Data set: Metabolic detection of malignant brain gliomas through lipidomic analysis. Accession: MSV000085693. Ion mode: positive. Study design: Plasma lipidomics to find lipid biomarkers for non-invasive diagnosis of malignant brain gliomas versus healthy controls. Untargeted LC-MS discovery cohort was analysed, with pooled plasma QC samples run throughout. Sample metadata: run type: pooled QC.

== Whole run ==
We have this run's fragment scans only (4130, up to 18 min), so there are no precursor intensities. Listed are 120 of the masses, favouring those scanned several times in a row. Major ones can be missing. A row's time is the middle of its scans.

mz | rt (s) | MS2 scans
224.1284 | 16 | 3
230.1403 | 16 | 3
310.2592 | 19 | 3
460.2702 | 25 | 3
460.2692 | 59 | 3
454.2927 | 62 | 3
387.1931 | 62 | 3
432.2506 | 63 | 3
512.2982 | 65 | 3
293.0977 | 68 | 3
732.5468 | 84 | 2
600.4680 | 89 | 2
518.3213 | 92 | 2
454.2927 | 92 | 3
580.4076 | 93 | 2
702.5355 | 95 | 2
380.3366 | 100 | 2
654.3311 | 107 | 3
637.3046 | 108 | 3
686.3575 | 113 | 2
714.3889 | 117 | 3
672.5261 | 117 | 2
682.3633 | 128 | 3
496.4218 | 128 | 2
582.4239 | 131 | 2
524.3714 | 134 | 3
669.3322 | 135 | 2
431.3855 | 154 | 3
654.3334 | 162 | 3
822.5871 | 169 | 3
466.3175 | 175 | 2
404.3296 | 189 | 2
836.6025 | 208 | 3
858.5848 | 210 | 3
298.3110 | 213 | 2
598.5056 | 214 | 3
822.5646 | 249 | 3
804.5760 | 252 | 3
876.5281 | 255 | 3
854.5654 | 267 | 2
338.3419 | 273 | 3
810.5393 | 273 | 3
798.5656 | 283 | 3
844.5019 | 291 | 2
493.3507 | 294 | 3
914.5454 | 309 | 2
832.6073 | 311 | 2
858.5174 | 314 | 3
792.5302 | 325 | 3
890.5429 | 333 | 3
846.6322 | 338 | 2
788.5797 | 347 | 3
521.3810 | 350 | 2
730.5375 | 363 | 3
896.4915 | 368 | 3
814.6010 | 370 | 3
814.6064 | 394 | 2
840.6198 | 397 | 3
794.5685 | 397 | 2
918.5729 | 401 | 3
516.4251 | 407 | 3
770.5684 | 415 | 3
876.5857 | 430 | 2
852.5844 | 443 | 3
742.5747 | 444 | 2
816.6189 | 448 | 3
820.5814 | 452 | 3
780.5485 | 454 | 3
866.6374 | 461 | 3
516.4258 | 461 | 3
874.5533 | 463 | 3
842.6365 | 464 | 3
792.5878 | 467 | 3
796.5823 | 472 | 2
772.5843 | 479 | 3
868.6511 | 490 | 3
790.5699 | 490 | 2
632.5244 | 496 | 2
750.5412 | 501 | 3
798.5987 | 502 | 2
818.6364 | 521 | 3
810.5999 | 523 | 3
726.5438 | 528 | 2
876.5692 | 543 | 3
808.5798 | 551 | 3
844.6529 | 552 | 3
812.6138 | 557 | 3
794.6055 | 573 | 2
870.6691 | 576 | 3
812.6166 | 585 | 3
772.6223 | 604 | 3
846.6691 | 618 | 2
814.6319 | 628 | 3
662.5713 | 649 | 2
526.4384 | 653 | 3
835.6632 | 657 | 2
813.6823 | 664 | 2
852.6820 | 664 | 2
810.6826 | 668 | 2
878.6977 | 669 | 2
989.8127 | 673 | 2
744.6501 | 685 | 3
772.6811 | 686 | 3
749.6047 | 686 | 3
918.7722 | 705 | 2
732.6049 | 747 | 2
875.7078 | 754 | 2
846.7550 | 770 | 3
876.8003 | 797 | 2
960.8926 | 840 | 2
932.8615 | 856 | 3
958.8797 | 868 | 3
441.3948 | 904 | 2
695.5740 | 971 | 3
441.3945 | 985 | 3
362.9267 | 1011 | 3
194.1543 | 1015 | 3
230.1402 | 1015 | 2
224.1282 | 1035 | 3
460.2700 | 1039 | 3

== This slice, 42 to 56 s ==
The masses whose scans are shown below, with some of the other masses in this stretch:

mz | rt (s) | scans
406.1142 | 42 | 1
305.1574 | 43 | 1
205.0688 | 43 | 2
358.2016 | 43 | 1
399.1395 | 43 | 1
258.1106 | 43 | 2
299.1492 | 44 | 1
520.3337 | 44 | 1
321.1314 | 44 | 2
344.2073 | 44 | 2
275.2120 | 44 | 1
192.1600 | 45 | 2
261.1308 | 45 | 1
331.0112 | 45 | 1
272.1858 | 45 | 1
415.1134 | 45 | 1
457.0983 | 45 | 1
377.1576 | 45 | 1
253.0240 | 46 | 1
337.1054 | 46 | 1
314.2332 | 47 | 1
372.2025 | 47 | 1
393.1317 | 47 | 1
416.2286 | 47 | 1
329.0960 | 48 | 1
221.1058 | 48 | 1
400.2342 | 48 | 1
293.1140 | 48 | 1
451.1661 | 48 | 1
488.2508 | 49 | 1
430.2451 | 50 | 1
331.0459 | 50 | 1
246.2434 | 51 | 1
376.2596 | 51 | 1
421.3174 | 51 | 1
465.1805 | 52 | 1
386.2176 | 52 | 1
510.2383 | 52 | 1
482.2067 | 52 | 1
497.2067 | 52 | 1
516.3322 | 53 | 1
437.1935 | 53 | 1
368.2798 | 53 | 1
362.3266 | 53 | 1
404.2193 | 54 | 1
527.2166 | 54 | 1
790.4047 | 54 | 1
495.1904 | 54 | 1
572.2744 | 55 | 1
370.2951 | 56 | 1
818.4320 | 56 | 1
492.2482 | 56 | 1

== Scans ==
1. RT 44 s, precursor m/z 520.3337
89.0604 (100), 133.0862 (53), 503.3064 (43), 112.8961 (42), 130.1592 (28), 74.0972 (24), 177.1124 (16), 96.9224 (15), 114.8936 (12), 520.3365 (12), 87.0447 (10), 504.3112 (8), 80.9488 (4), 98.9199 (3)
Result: Tentative composition C22H50NO12+. Likely class: Organooxygen compounds.
Peak assignments:
- 87.0447 C4H7O2+
- 89.0604 C4H9O2+
- 133.0862 C6H13O3+
- 177.1124 C8H17O4+
- 503.3064 C22H47O12+
- 520.3365 precursor

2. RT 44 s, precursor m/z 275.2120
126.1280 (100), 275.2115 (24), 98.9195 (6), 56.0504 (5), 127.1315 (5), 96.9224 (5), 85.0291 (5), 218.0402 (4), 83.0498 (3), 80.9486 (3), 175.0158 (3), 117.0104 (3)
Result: [M+H]+ of C17H26N2O; a weak lead is Ropivacaine, CCCN1CCCCC1C(=O)Nc1c(C)cccc1C or something close to it. A better scan would help confirm this.
Candidates for C17H26N2O [M+H]+, with the chance of each:
- Ropivacaine, CCCN1CCCCC1C(=O)Nc1c(C)cccc1C: 0.36
- none of these: 0.64
Peak assignments:
- 56.0504 C3H6N+
- 126.1280 C8H16N+
- 275.2115 precursor

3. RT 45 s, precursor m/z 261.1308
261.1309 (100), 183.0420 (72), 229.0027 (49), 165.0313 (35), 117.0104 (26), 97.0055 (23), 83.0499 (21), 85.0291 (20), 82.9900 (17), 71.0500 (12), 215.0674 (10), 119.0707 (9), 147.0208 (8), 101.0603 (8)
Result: Low-mass fragments fit 119.0707 C5H11O3+, 83.0499 C5H7O+, 71.0500 C4H7O+. No confident formula. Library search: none.

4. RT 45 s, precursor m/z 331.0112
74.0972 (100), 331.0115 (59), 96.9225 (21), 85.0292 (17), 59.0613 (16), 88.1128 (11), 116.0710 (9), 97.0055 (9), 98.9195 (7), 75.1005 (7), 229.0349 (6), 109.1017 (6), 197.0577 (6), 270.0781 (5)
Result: Low-mass fragments fit 116.0710 C5H10NO2+, 109.1017 C8H13+, 88.1128 C5H14N+, 85.0292 C4H5O2+, 74.0972 C4H12N+, 59.0613 C2H7N2+. No confident formula. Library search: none.

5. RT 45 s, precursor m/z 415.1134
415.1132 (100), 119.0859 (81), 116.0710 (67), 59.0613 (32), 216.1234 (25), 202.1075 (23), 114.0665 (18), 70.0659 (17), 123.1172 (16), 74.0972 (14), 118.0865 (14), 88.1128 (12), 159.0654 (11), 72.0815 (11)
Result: Ranked ion formulas (unconfirmed): C20H19N2O8+ 0.52. Top candidate: [M+H]+ of C20H18N2O8. Assuming C20H19N2O8+: peaks explained: 159.0654 C7H11O4+, 119.0859 C9H11+, 116.0710 C5H10NO2+, 72.0815 C4H10N+, 70.0659 C4H8N+, 59.0613 C2H7N2+. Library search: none.

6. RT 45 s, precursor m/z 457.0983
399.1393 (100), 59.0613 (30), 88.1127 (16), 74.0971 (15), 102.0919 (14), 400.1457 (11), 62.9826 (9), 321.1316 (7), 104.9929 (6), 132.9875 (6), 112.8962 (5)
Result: Low-mass fragments fit 88.1127 C5H14N+, 74.0971 C4H12N+, 59.0613 C2H7N2+. No confident formula. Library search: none.

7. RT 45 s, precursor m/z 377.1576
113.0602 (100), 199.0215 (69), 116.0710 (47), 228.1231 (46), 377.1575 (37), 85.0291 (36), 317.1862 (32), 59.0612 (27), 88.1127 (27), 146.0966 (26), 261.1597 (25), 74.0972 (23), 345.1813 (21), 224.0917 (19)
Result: Tentative composition C18H26NaO7+. Some main peaks are unassigned, so the spectrum may be mixed.

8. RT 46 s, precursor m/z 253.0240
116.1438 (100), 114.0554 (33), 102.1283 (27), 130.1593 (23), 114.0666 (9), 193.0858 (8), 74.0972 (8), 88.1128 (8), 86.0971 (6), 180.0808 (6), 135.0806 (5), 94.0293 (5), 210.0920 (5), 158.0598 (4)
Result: Low-mass fragments fit 114.0554 C5H8NO2+. No confident formula. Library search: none.

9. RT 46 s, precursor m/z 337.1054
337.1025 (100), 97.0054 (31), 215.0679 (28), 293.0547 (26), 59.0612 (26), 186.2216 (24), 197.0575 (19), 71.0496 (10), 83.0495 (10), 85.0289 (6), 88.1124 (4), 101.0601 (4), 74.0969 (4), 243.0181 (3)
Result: Low-mass fragments fit 88.1124 C5H14N+, 85.0289 C4H5O2+, 74.0969 C4H12N+, 59.0612 C2H7N2+. No confident formula. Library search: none.

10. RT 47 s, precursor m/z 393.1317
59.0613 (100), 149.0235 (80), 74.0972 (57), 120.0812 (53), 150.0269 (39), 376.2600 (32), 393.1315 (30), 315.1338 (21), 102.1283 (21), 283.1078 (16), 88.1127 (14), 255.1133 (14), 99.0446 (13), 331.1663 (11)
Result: Low-mass fragments fit 120.0812 C8H10N+, 102.1283 C6H16N+, 88.1127 C5H14N+, 74.0972 C4H12N+, 59.0613 C2H7N2+. Often a marker: 120.0812 (phenylalanine immonium); isomers are possible. Ranked ion formulas (unconfirmed): C15H25N2O8S+ 0.09. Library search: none.

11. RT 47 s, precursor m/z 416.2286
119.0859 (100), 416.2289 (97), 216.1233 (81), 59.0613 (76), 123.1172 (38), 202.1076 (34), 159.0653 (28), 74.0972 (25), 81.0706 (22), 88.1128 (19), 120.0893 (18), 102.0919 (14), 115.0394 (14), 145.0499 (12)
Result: Likely formula C20H33NO8 ([M+H]+, ion C20H34NO8+). A better scan would help confirm this.
Peak assignments:
- 74.0972 C4H12N+
- 81.0706 C6H9+
- 88.1128 C5H14N+
- 102.0919 C5H12NO+
- 115.0394 C5H7O3+
- 119.0859 C9H11+
- 123.1172 C9H15+
- 145.0499 C6H9O4+
- 159.0653 C7H11O4+
- 202.1076 C9H16NO4+
- 216.1233 C10H18NO4+
- 416.2289 precursor

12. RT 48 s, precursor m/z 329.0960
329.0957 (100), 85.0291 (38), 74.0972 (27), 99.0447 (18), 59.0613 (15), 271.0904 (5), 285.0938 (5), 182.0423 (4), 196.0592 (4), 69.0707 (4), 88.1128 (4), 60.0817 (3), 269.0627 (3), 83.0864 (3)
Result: Likely formula C11H18N2O8 ([M+Na]+, ion C11H18N2NaO8+). This ion alone may not settle the call.
Peak assignments:
- 59.0613 C2H7N2+
- 60.0817 C3H10N+
- 69.0707 C5H9+
- 74.0972 C4H12N+
- 83.0864 C6H11+
- 85.0291 C4H5O2+
- 88.1128 C5H14N+
- 99.0447 C5H7O2+
- 182.0423 C6H9NNaO4+
- 196.0592 C7H11NNaO4+
- 269.0627 C10H14NaO7+
- 271.0904 C9H16N2NaO6+
- 329.0957 precursor

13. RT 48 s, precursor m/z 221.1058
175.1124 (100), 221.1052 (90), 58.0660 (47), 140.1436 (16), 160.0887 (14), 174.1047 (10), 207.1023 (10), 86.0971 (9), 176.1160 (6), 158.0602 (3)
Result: Low-mass fragments fit 140.1436 C9H18N+, 86.0971 C5H12N+, 58.0660 C3H8N+. No confident formula. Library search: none.

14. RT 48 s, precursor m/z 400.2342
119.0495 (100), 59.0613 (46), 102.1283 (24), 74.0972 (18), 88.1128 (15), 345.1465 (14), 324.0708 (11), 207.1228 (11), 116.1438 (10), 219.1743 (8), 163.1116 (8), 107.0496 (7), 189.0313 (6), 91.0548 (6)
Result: Tentative composition C20H34NO7+.
Peak assignments:
- 91.0548 C7H7+
- 107.0496 C7H7O+
- 119.0495 C8H7O+
- 163.1116 C11H15O+
- 207.1228 C9H19O5+
- 219.1743 C15H23O+

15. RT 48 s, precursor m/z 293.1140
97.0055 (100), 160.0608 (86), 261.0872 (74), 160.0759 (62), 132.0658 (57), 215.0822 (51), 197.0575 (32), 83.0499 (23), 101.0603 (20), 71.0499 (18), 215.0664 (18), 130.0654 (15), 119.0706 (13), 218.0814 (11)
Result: Tentative composition C14H22KO4+. This ion alone may not settle the call.

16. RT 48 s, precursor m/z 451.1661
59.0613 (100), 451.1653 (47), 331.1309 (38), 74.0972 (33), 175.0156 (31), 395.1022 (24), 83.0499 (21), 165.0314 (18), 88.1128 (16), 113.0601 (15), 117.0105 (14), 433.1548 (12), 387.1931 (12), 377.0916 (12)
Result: Low-mass fragments fit 88.1128 C5H14N+, 83.0499 C5H7O+, 74.0972 C4H12N+, 59.0613 C2H7N2+. No confident formula. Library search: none.

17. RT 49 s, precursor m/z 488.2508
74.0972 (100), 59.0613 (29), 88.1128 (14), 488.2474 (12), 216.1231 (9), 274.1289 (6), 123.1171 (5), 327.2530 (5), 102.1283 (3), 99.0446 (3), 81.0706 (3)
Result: Low-mass fragments fit 88.1128 C5H14N+, 74.0972 C4H12N+, 59.0613 C2H7N2+. No confident formula. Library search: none.

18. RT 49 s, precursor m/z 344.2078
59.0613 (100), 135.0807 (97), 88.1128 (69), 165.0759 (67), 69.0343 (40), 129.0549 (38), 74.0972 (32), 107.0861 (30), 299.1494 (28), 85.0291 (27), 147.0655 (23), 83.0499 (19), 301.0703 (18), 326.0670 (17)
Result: Tentative composition C17H30NO6+. The call may need more than this one scan.
Peak assignments:
- 69.0343 C4H5O+
- 74.0972 C4H12N+
- 83.0499 C5H7O+
- 85.0291 C4H5O2+
- 88.1128 C5H14N+
- 107.0861 C8H11+
- 129.0549 C6H9O3+
- 135.0807 C9H11O+
- 147.0655 C6H11O4+
- 165.0759 C6H13O5+
- 299.1494 C15H23O6+

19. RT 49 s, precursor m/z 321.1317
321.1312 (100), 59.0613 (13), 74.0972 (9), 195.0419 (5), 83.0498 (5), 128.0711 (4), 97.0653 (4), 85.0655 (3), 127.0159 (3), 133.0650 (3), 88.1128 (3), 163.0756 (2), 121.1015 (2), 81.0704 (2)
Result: Tentative composition C15H22NaO6+. The call may need more than this one scan.

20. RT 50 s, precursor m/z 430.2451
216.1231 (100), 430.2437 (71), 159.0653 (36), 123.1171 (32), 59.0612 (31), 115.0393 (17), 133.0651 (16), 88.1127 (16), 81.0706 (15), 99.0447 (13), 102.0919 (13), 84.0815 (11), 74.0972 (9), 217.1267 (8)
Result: Likely COC(=O)CCC(=O)OCCN1C(C)(C)CC(OC(=O)CCC(=O)OC)CC1(C)C (C21H35NO8, [M+H]+).
Candidates for C21H35NO8 [M+H]+, with the chance of each:
- COC(=O)CCC(=O)OCCN1C(C)(C)CC(OC(=O)CCC(=O)OC)CC1(C)C: 0.76
- none of these: 0.24
Peak assignments:
- 74.0972 C4H12N+
- 81.0706 C6H9+
- 84.0815 C5H10N+ tetrahydropyridinium (piperidine type)
- 88.1127 C5H14N+
- 99.0447 C5H7O2+
- 102.0919 C5H12NO+
- 115.0393 C5H7O3+ from *C(=O)CCC(=O)OC
- 123.1171 C9H15+
- 133.0651 C9H9O+
- 159.0653 C7H11O4+ from *CCOC(=O)CCC(=O)OC
- 216.1231 C10H18NO4+
- 430.2437 precursor

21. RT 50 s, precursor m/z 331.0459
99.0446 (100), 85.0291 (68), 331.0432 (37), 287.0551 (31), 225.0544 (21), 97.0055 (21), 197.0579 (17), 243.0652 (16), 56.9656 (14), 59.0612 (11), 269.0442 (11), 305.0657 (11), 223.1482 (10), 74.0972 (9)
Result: Low-mass fragments fit 85.0291 C4H5O2+, 74.0972 C4H12N+, 59.0612 C2H7N2+. No confident formula. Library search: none.

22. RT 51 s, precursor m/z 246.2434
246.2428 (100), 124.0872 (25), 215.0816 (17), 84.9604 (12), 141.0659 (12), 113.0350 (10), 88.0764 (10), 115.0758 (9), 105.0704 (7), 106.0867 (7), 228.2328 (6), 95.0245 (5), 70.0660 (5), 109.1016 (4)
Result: Composition C14H32NO2+; not identified further. A better scan would help confirm this.

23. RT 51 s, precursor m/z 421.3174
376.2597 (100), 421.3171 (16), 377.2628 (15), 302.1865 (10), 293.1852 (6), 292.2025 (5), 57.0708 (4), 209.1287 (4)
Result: Mass differences fit C2H7N to 376.2597. Ranked ion formulas (unconfirmed): C23H41N4O3+ 0.24. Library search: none.

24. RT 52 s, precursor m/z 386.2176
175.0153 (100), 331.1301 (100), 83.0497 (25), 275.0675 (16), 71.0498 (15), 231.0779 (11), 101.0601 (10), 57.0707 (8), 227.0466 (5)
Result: Composition C19H32NO7+; not identified further. A better scan would help confirm this. Some main peaks are unassigned, so the spectrum may be mixed.

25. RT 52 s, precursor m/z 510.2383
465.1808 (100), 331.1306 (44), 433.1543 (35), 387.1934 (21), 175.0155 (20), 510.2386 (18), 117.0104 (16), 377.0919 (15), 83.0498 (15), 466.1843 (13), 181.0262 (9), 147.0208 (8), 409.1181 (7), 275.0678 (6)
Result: Mass differences fit C2H7N to 465.1808. Low-mass fragments fit 83.0498 C5H7O+. No confident formula. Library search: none.

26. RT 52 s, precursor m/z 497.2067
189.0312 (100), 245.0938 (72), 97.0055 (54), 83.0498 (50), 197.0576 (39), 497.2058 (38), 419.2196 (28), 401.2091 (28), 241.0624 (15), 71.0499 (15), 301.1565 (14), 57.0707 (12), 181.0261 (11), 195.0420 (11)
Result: Likely calcium adduct ion: CaC18H39N3O8S+.

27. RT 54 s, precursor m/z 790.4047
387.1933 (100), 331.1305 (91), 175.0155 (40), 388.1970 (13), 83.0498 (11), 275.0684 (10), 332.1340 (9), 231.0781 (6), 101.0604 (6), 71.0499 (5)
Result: Low-mass fragments fit 101.0604 C5H9O2+, 83.0498 C5H7O+, 71.0499 C4H7O+. No confident formula. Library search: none.

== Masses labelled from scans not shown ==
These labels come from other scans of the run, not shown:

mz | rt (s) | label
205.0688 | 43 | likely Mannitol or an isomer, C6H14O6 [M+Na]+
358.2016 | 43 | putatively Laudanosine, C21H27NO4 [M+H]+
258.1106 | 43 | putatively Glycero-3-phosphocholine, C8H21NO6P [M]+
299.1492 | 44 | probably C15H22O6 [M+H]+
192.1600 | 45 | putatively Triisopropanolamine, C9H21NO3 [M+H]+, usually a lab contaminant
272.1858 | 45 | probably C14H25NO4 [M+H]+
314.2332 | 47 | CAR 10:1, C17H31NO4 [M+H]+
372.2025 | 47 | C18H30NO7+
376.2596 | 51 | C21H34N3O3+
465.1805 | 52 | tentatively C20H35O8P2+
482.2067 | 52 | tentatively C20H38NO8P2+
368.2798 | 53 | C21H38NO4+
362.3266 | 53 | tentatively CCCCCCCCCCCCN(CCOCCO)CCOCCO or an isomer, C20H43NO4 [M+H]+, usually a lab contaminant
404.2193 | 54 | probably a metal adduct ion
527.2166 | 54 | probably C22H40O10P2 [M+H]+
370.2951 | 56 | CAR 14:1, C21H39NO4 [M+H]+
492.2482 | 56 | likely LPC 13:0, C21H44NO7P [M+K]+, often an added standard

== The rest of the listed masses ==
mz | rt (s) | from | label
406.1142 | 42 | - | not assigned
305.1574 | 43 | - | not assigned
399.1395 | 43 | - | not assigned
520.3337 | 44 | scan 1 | tentatively C22H50NO12+
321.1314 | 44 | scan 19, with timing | probably [M+Na]+ of the molecule that gives 299.1492 (C15H22O6)
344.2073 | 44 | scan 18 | tentatively C17H30NO6+
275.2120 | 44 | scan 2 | tentatively Ropivacaine or an isomer, C17H26N2O [M+H]+
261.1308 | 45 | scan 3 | not assigned
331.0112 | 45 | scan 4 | not assigned
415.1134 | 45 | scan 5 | not assigned
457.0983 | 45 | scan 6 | not assigned
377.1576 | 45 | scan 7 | tentatively C18H26NaO7+ (the spectrum may be mixed)
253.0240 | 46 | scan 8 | not assigned
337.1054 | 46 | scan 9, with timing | probably [M+K]+ of the molecule that gives 299.1492 (C15H22O6)
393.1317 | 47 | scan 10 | not assigned
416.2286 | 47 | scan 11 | probably C20H33NO8 [M+H]+
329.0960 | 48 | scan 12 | probably C11H18N2O8 [M+Na]+
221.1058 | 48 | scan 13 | not assigned
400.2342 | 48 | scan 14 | tentatively C20H34NO7+
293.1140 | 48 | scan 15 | tentatively C14H22KO4+
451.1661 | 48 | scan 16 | not assigned
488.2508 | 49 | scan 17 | not assigned
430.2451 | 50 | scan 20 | likely COC(=O)CCC(=O)OCCN1C(C)(C)CC(OC(=O)CCC(=O)OC)CC1(C)C, C21H35NO8 [M+H]+, usually a lab contaminant
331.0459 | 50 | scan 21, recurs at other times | not assigned (perhaps background, or a peak's tail)
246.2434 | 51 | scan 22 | probably C14H32NO2+
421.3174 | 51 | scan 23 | not assigned
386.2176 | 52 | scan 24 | probably C19H32NO7+ (the spectrum may be mixed)
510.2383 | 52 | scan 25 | not assigned
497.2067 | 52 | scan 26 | probably a calcium adduct ion
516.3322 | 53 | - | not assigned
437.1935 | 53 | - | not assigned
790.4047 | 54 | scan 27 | not assigned
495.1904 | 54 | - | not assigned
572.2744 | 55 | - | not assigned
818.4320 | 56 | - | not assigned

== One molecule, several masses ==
- At 44 s, 3 masses probably come from one molecule, C15H22O6: 299.1492 [M+H]+, 321.1314 [M+Na]+ and 337.1054 [M+K]+.